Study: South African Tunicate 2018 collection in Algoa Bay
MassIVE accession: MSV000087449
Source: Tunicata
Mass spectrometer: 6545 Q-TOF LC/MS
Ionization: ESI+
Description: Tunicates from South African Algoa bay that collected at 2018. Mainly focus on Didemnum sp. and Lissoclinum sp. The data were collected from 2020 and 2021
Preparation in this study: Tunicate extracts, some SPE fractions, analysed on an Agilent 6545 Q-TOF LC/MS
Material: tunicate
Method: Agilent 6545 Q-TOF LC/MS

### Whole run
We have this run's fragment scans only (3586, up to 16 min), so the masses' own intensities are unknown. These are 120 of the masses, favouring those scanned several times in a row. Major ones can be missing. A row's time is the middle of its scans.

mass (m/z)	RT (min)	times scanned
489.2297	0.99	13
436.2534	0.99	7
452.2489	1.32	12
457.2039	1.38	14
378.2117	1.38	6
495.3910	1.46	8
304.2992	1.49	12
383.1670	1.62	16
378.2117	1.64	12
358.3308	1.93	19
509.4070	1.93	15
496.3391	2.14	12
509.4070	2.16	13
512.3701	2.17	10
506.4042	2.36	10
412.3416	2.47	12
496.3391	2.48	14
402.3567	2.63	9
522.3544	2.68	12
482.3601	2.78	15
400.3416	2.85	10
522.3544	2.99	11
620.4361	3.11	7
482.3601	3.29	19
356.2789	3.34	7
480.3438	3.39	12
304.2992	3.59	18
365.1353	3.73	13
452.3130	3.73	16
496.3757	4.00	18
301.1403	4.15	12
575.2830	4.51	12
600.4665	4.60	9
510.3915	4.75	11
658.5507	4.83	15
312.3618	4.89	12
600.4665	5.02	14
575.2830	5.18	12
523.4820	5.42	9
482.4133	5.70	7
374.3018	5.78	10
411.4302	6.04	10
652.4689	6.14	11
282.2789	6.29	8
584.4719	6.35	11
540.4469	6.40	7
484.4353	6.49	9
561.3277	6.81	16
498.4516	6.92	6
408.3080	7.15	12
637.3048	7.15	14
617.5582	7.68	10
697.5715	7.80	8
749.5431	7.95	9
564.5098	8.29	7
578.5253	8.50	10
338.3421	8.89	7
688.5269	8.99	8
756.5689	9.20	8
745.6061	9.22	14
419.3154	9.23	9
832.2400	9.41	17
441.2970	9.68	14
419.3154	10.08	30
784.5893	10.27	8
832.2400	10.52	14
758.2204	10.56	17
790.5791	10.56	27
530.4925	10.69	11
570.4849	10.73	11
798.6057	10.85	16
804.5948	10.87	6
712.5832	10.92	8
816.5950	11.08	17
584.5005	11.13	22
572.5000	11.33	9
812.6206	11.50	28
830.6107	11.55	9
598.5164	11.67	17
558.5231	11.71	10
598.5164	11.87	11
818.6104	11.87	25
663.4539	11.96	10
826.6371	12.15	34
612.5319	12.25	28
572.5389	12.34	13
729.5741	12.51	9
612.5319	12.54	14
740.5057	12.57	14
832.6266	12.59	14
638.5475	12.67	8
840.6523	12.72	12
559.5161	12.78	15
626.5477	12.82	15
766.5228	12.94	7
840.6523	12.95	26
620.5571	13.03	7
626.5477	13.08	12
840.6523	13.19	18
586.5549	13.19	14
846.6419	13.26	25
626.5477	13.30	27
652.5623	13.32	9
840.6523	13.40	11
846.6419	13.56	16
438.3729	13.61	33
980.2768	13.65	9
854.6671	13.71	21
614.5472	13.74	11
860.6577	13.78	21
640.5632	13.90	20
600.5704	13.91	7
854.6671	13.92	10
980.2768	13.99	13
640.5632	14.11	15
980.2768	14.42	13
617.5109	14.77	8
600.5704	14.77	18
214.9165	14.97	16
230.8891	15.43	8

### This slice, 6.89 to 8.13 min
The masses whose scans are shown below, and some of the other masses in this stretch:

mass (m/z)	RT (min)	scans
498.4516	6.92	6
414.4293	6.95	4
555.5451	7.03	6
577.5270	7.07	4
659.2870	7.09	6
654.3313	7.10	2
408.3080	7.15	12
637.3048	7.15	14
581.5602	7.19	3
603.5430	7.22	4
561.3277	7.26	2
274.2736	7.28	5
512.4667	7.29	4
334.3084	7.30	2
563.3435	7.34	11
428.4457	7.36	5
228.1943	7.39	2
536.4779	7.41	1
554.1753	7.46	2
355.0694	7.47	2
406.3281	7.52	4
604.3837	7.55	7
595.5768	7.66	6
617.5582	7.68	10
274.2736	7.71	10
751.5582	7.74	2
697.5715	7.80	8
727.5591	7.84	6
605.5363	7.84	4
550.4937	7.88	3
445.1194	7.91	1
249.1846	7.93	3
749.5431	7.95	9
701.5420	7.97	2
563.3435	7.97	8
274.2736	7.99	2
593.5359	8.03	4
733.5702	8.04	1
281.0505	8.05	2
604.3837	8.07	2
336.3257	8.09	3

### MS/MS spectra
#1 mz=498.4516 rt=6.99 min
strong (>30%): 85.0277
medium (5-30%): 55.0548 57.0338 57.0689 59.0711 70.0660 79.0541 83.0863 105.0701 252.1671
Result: Composition C30H60NO4+; not identified further. Confidence 0.90. Likely class: Fatty Acyls.
Annotated peaks:
- 55.0548 C4H7+
- 57.0338 C3H5O+
- 57.0689 C4H9+
- 70.0660 C4H8N+
- 79.0541 C6H7+
- 83.0863 C6H11+
- 85.0277 C4H5O2+
- 105.0701 C8H9+

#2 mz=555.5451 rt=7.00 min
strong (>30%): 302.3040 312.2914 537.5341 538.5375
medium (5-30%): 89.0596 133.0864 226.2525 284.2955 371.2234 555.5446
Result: C34H71N2O3+; most likely C34H70N2O3 as [M+H]+. No structure assigned. Confidence 0.92.
Annotated peaks:
- 226.2525 C15H32N+
- 284.2955 C18H38NO+
- 302.3040 C18H40NO2+
- 537.5341 C34H69N2O2+ (loss of H2O)
- 555.5446 precursor

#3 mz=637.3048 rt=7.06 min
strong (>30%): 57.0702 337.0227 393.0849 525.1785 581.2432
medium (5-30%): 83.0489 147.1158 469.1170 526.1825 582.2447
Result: Best ion formula, uncertain: C33H51O8P2+. Confidence 0.80.
Annotated peaks:
- 57.0702 C4H9+
- 83.0489 C5H7O+
- 147.1158 C11H15+
- 337.0227 C11H15O8P2+
- 393.0849 C15H23O8P2+
- 469.1170 C21H27O8P2+
- 525.1785 C25H35O8P2+
- 581.2432 C29H43O8P2+ (loss of C4H8)

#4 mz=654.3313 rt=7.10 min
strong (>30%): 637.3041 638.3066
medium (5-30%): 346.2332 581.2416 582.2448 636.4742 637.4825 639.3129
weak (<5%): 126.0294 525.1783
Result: C33H54NO8P2+; most likely C33H50O8P2 as [M+NH4]+. No structure assigned. A better scan would help confirm this. Confidence 0.70.
Chance of each structure for C33H50O8P2 [M+NH4]+:
- CC(C)(C)c1ccc(OP2(=O)OCC3(CO2)COP(=O)(Oc2ccc(C(C)(C)C)cc2C(C)(C)C)OC3)c(C(C)(C)C)c1 (29%)
- other (71%)
Annotated peaks:
- 525.1783 C25H35O8P2+
- 581.2416 C29H43O8P2+ (loss of C4H11N)
- 637.3041 C33H51O8P2+ (loss of NH3)

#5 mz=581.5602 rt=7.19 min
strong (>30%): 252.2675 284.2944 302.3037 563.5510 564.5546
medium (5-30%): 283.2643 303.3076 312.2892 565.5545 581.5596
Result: C36H73N2O3+; most likely C36H72N2O3 as [M+H]+. No structure assigned. Confidence 0.72.
Annotated peaks:
- 252.2675 C17H34N+
- 283.2643 C18H35O2+
- 284.2944 C18H38NO+
- 302.3037 C18H40NO2+
- 312.2892 C19H38NO2+
- 563.5510 C36H71N2O2+ (loss of H2O)
- 581.5596 precursor

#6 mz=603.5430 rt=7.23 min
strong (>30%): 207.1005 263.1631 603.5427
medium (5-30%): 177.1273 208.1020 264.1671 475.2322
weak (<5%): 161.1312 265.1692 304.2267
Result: Elutes with scan 5, and the two masses fit one molecule, C36H72N2O3, as [M+H]+ there and [M+Na]+ here. That would make the ion C36H72N2NaO3+.

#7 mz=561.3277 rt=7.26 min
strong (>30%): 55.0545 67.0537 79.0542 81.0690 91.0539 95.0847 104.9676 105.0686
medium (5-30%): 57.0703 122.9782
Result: Small ions: 95.0847 C7H11+, 91.0539 C7H7+, 81.0690 C6H9+, 79.0542 C6H7+, 67.0537 C5H7+, 57.0703 C4H9+, 55.0545 C4H7+. Possible markers: 91.0539 (benzyl or tropylium).

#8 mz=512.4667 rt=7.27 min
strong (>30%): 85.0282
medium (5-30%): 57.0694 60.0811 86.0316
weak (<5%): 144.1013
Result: Composition C31H62NO4+; not identified further. Confidence 1.00. Likely class: Fatty Acyls.
Annotated peaks:
- 57.0694 C4H9+
- 60.0811 C3H10N+
- 85.0282 C4H5O2+
- 144.1013 C7H14NO2+

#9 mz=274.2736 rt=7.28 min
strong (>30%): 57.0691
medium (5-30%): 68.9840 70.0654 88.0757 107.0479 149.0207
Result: Composition C16H36NO2+; not identified further. Confidence 0.99.
Chance of each structure:
- Lauryldiethanolamine, CCCCCCCCCCCCN(CCO)CCO as [M+H]+ (21%)
- 2-[2-ethyldecyl(2-hydroxyethyl)amino]ethanol, CCCCCCCCC(CC)CN(CCO)CCO as [M+H]+ (5%)
- Palmitic acid, CCCCCCCCCCCCCCCC(=O)O as [M+NH4]+ (4%)
- other (70%)
Annotated peaks:
- 57.0691 C4H9+
- 70.0654 C4H8N+
- 88.0757 C4H10NO+

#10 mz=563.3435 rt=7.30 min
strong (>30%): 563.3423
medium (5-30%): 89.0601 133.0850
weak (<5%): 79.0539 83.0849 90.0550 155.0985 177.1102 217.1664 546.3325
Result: Small ions: 90.0550 C3H8NO2+, 89.0601 C4H9O2+, 83.0849 C6H11+, 79.0539 C6H7+. Possible markers: 89.0601 (polyethylene glycol unit).

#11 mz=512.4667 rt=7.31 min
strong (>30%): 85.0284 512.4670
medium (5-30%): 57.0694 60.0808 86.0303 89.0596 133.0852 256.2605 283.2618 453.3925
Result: Lipid: CAR 24:0 (C31H61NO4, [M+H]+).
Annotated peaks:
- 57.0694 C4H9+
- 60.0808 C3H10N+
- 85.0284 C4H5O2+
- 283.2618 C18H35O2+
- 453.3925 C28H53O4+ (loss of C3H9N)
- 512.4670 precursor

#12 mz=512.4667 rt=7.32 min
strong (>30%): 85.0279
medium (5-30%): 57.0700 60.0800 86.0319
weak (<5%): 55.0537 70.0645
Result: Composition C31H62NO4+; not identified further. Confidence 1.00. Likely class: Fatty Acyls.
Annotated peaks:
- 55.0537 C4H7+
- 57.0700 C4H9+
- 60.0800 C3H10N+
- 70.0645 C4H8N+
- 85.0279 C4H5O2+

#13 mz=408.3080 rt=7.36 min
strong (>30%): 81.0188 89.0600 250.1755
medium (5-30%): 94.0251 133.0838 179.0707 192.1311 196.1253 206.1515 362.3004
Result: Small ions: 89.0600 C4H9O2+. Possible markers: 89.0600 (polyethylene glycol unit).

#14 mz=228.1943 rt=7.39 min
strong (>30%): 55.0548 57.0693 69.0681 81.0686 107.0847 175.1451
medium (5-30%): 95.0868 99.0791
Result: Composition C13H26NO2+; not identified further. A better scan would help confirm this.

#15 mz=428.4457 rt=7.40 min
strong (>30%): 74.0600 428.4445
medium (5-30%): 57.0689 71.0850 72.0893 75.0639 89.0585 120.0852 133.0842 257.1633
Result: C27H58NO2+; most likely C27H57NO2 as [M+H]+. No structure assigned. A better scan would help confirm this. Confidence 0.78.
Annotated peaks:
- 57.0689 C4H9+
- 71.0850 C5H11+
- 74.0600 C3H8NO+
- 428.4445 precursor

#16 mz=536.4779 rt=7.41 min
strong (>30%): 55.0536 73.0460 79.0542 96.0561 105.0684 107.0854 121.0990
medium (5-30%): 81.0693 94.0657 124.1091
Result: Small ions: 107.0854 C8H11+, 94.0657 C6H8N+, 81.0693 C6H9+, 79.0542 C6H7+, 55.0536 C4H7+.

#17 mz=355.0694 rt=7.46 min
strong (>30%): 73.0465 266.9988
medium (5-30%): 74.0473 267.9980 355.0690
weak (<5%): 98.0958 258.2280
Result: Reads as siloxane background ion. Confidence 0.95.

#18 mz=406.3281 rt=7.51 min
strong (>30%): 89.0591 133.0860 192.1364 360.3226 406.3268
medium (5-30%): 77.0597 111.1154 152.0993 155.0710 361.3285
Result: Best ion formula, uncertain: C23H45NNaO3+. This ion alone may not settle the call. Confidence 0.71.
Annotated peaks:
- 77.0597 C3H9O2+
- 155.0710 C8H11O3+
- 192.1364 C10H19NNaO+
- 360.3226 C22H43NNaO+ (loss of CH2O2)
- 406.3268 precursor

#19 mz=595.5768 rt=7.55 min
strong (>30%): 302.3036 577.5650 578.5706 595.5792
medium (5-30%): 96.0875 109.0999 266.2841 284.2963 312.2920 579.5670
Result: C37H75N2O3+; most likely C37H74N2O3 as [M+H]+. No structure assigned. Confidence 0.84. Likely class: Sphingolipids.
Annotated peaks:
- 266.2841 C18H36N+
- 302.3036 C18H40NO2+
- 577.5650 C37H73N2O2+ (loss of H2O)
- 595.5792 precursor

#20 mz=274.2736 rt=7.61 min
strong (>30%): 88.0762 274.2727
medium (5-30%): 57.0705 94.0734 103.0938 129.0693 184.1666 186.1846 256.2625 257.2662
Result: C16H36NO2+; most likely C16H35NO2 as [M+H]+. No structure assigned. Confidence 0.91.
Chance of each structure:
- Lauryldiethanolamine, CCCCCCCCCCCCN(CCO)CCO as [M+H]+ (34%)
- Palmitic acid, CCCCCCCCCCCCCCCC(=O)O as [M+NH4]+ (15%)
- other (51%)
Annotated peaks:
- 57.0705 C4H9+
- 88.0762 C4H10NO+
- 186.1846 C11H24NO+ (loss of C5H12O)
- 256.2625 C16H34NO+ (loss of H2O)
- 274.2727 precursor

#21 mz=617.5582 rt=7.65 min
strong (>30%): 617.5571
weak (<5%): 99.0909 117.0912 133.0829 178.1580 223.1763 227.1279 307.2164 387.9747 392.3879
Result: Elutes with scan 19, and together they fit one molecule, C37H74N2O3, as [M+H]+ there and [M+Na]+ here. The ion is then C37H74N2NaO3+.

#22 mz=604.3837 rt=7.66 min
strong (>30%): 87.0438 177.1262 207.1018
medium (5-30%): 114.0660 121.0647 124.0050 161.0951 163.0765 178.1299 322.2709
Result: Best ion formula, uncertain: C34H54NO8+. A better scan would help confirm this.

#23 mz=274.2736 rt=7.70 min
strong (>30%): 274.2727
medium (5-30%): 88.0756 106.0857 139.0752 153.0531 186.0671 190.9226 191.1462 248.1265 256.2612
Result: Likely Lauryldiethanolamine, CCCCCCCCCCCCN(CCO)CCO or a close isomer (C16H35NO2, [M+H]+).

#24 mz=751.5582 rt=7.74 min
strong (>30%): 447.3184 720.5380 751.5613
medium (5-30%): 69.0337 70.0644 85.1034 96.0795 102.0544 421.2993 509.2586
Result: Small ions: 102.0544 C4H8NO2+, 70.0644 C4H8N+, 69.0337 C4H5O+. Possible markers: 70.0644 (proline immonium).

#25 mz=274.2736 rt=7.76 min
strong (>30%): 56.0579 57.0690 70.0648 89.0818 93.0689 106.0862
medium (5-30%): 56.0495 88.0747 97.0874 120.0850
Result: C16H36NO2+; most likely C16H35NO2 as [M+H]+. No structure assigned. Confidence 0.96.
Chance of each structure:
- Lauryldiethanolamine, CCCCCCCCCCCCN(CCO)CCO as [M+H]+ (43%)
- Palmitic acid, CCCCCCCCCCCCCCCC(=O)O as [M+NH4]+ (12%)
- other (45%)
Annotated peaks:
- 56.0495 C3H6N+
- 57.0690 C4H9+
- 70.0648 C4H8N+
- 88.0747 C4H10NO+
- 93.0689 C7H9+
- 106.0862 C4H12NO2+

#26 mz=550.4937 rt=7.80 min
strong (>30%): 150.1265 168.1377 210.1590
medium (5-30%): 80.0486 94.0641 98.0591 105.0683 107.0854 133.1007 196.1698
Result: Small ions: 133.1007 C10H13+, 107.0854 C8H11+, 80.0486 C5H6N+.

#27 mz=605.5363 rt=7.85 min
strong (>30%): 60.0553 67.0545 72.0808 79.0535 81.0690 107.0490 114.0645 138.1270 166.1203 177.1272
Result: Small ions: 138.1270 C9H16N+, 81.0690 C6H9+, 79.0535 C6H7+, 72.0808 C4H10N+, 67.0545 C5H7+. Candidate ion formulas, none certain: C36H69N4O3+ 0.11.

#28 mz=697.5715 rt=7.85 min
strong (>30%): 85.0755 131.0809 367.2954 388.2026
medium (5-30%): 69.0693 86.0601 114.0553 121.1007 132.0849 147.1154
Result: Small ions: 131.0809 C5H11N2O2+, 121.1007 C9H13+, 114.0553 C5H8NO2+, 86.0601 C4H8NO+, 85.0755 C4H9N2+, 69.0693 C5H9+.

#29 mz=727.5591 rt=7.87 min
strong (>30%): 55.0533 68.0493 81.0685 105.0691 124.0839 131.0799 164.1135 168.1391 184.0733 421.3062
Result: Small ions: 168.1391 C10H18NO+, 105.0691 C8H9+, 68.0493 C4H6N+, 55.0533 C4H7+.

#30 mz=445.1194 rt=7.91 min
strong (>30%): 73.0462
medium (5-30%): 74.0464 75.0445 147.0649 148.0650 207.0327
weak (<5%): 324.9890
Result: Reads as siloxane background ion. Confidence 0.95.

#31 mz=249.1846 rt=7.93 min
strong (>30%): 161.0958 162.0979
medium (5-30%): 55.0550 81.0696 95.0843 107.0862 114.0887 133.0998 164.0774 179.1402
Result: C16H25O2+; most likely C16H24O2 as [M+H]+. No structure assigned. Confidence 0.82.
Chance of each structure for C16H24O2 [M+H]+:
- 2,5-bis(2-methylbutan-2-yl)cyclohexa-2,5-diene-1,4-dione, CCC(C)(C)C1=CC(=O)C(C(C)(C)CC)=CC1=O (35%)
- CC(C)C(C)C(O)c1ccc2c(c1)CC(C)(C)O2 (5%)
- COC(=O)C1=CC2CC(C)(C)CC23C(C)CCC13 (in silico) (3%)
- other (57%)
Annotated peaks:
- 55.0550 C4H7+
- 81.0696 C6H9+
- 107.0862 C8H11+
- 161.0958 C11H13O+ (loss of C5H12O)

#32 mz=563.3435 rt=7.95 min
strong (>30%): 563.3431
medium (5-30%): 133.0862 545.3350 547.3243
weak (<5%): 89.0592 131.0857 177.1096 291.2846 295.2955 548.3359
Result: Small ions: 133.0862 C6H13O3+, 131.0857 C10H11+, 89.0592 C4H9O2+. Possible markers: 133.0862 (polyethylene glycol unit), 89.0592 (polyethylene glycol unit).

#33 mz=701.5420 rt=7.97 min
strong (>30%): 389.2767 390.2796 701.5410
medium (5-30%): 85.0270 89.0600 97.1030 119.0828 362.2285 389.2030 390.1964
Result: Small ions: 89.0600 C4H9O2+. Possible markers: 89.0600 (polyethylene glycol unit).

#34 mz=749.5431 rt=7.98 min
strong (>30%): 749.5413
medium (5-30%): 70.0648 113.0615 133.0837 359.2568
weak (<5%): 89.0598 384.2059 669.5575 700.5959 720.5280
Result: Small ions: 89.0598 C4H9O2+, 70.0648 C4H8N+. Possible markers: 89.0598 (polyethylene glycol unit), 70.0648 (proline immonium).

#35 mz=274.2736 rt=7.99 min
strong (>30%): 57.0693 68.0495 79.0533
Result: Composition C16H36NO2+; not identified further. Confidence 0.95.
Annotated peaks:
- 57.0693 C4H9+
- 68.0495 C4H6N+
- 79.0533 C6H7+

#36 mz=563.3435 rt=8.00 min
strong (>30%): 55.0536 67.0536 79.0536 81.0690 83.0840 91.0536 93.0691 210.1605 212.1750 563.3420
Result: Formula only (level 4): C28H41F3N8O, [M+H]+.
Annotated peaks:
- 55.0536 C4H7+
- 67.0536 C5H7+
- 79.0536 C6H7+
- 81.0690 C6H9+
- 91.0536 C7H7+
- 93.0691 C7H9+
- 210.1605 C11H20N3O+
- 212.1750 C11H22N3O+
- 563.3420 precursor

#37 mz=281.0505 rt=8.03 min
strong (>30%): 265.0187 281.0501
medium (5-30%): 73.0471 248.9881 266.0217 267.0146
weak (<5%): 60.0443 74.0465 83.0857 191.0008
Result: Small ions: 60.0443 C2H6NO+.

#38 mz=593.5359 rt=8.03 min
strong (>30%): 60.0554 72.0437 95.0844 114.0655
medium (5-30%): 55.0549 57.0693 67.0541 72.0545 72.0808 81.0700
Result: Small ions: 114.0655 C4H8N3O+, 81.0700 C6H9+, 72.0808 C4H10N+, 72.0437 C3H6NO+, 67.0541 C5H7+, 57.0693 C4H9+, 55.0549 C4H7+.

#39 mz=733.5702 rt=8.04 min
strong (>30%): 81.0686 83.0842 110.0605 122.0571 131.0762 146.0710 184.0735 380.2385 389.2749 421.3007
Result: Small ions: 146.0710 C8H8N3+, 110.0605 C6H8NO+.

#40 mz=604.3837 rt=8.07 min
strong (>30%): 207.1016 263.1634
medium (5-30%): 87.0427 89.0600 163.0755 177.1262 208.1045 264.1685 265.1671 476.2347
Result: [M+NH4]+ of C34H50O8, probably Cc1cc(CCC(=O)OCCOCCOCCOC(=O)CCc2cc(C)c(O)c(C(C)(C)C)c2)cc(C(C)(C)C)c1O. Confidence 0.71. Likely class: Benzene and substituted derivatives.
Chance of each structure for C34H50O8 [M+NH4]+:
- Cc1cc(CCC(=O)OCCOCCOCCOC(=O)CCc2cc(C)c(O)c(C(C)(C)C)c2)cc(C(C)(C)C)c1O (71%)
- Cc1cc(O)c(C(C)(C)C)cc1CCC(=O)OCCOCCOCCOC(=O)CCc1cc(C(C)(C)C)c(O)cc1C (5%)
- other (24%)
Annotated peaks:
- 163.0755 C10H11O2+
- 207.1016 C12H15O3+
- 263.1634 C16H23O3+

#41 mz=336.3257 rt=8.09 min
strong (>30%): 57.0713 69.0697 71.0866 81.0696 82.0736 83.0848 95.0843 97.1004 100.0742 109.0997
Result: Composition C22H42NO+; not identified further.

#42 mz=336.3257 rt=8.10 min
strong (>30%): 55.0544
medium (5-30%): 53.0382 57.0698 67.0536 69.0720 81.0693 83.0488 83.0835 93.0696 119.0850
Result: Composition C22H42NO+; not identified further. Confidence 0.94.
Annotated peaks:
- 53.0382 C4H5+
- 55.0544 C4H7+
- 57.0698 C4H9+
- 67.0536 C5H7+
- 81.0693 C6H9+
- 83.0488 C5H7O+
- 93.0696 C7H9+
- 119.0850 C9H11+

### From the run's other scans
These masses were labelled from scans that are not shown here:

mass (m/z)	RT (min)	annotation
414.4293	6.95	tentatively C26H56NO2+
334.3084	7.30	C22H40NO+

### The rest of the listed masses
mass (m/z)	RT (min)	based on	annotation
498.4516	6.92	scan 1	C30H60NO4+
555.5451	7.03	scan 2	probably C34H70N2O3 [M+H]+
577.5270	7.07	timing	probably [M+Na]+ of the molecule that gives 555.5451 (C34H70N2O3)
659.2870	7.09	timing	probably [M+Na]+ of the molecule that gives 654.3313 (C33H50O8P2)
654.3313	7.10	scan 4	probably C33H50O8P2 [M+NH4]+
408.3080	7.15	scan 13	unlabelled
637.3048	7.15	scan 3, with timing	probably [M+H]+ of the molecule that gives 654.3313 (C33H50O8P2)
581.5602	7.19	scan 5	probably C36H72N2O3 [M+H]+
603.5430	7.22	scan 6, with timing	probably [M+Na]+ of the molecule that gives 581.5602 (C36H72N2O3)
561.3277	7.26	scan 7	unlabelled
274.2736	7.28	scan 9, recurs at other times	C16H36NO2+ (perhaps background, or a peak's tail)
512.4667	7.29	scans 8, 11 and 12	CAR 24:0, C31H61NO4 [M+H]+
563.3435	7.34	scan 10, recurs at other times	unlabelled (perhaps background, or a peak's tail)
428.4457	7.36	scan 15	probably C27H57NO2 [M+H]+
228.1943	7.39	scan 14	probably C13H26NO2+
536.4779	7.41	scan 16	unlabelled
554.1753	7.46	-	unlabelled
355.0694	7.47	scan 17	probably a siloxane background ion
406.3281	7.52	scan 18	tentatively C23H45NNaO3+
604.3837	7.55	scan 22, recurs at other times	tentatively C34H54NO8+ (perhaps background, or a peak's tail)
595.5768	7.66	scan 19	probably C37H74N2O3 [M+H]+
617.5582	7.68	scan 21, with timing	probably [M+Na]+ of the molecule that gives 595.5768 (C37H74N2O3)
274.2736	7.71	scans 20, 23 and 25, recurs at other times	likely Lauryldiethanolamine or an isomer, C16H35NO2 [M+H]+, usually a lab contaminant (perhaps background, or a peak's tail)
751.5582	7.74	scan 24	unlabelled
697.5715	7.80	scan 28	unlabelled
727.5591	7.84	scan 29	unlabelled
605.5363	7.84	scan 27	unlabelled
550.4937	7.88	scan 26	unlabelled
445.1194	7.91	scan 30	probably a siloxane background ion
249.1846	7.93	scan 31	probably C16H24O2 [M+H]+
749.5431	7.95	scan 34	unlabelled
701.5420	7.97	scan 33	unlabelled
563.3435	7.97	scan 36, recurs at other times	probably C28H41F3N8O [M+H]+ (perhaps background, or a peak's tail)
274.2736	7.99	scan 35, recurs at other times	C16H36NO2+ (perhaps background, or a peak's tail)
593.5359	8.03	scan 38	unlabelled
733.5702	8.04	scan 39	unlabelled
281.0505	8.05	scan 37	unlabelled
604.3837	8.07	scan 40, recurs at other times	likely Cc1cc(CCC(=O)OCCOCCOCCOC(=O)CCc2cc(C)c(O)c(C(C)(C)C)c2)cc(C(C)(C)C)c1O, C34H50O8 [M+NH4]+, usually a lab contaminant (perhaps background, or a peak's tail)
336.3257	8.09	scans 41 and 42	probably C22H42NO+

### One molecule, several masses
- At 7.03 min, 2 masses probably come from one molecule, C34H70N2O3: 555.5451 [M+H]+ and 577.5270 [M+Na]+.
- At 7.10 min, 3 masses probably come from one molecule, C33H50O8P2: 654.3313 [M+NH4]+, 637.3048 [M+H]+ and 659.2870 [M+Na]+.
- At 7.19 min, 2 masses probably come from one molecule, C36H72N2O3: 581.5602 [M+H]+ and 603.5430 [M+Na]+.
- At 7.66 min, 2 masses probably come from one molecule, C37H74N2O3: 595.5768 [M+H]+ and 617.5582 [M+Na]+.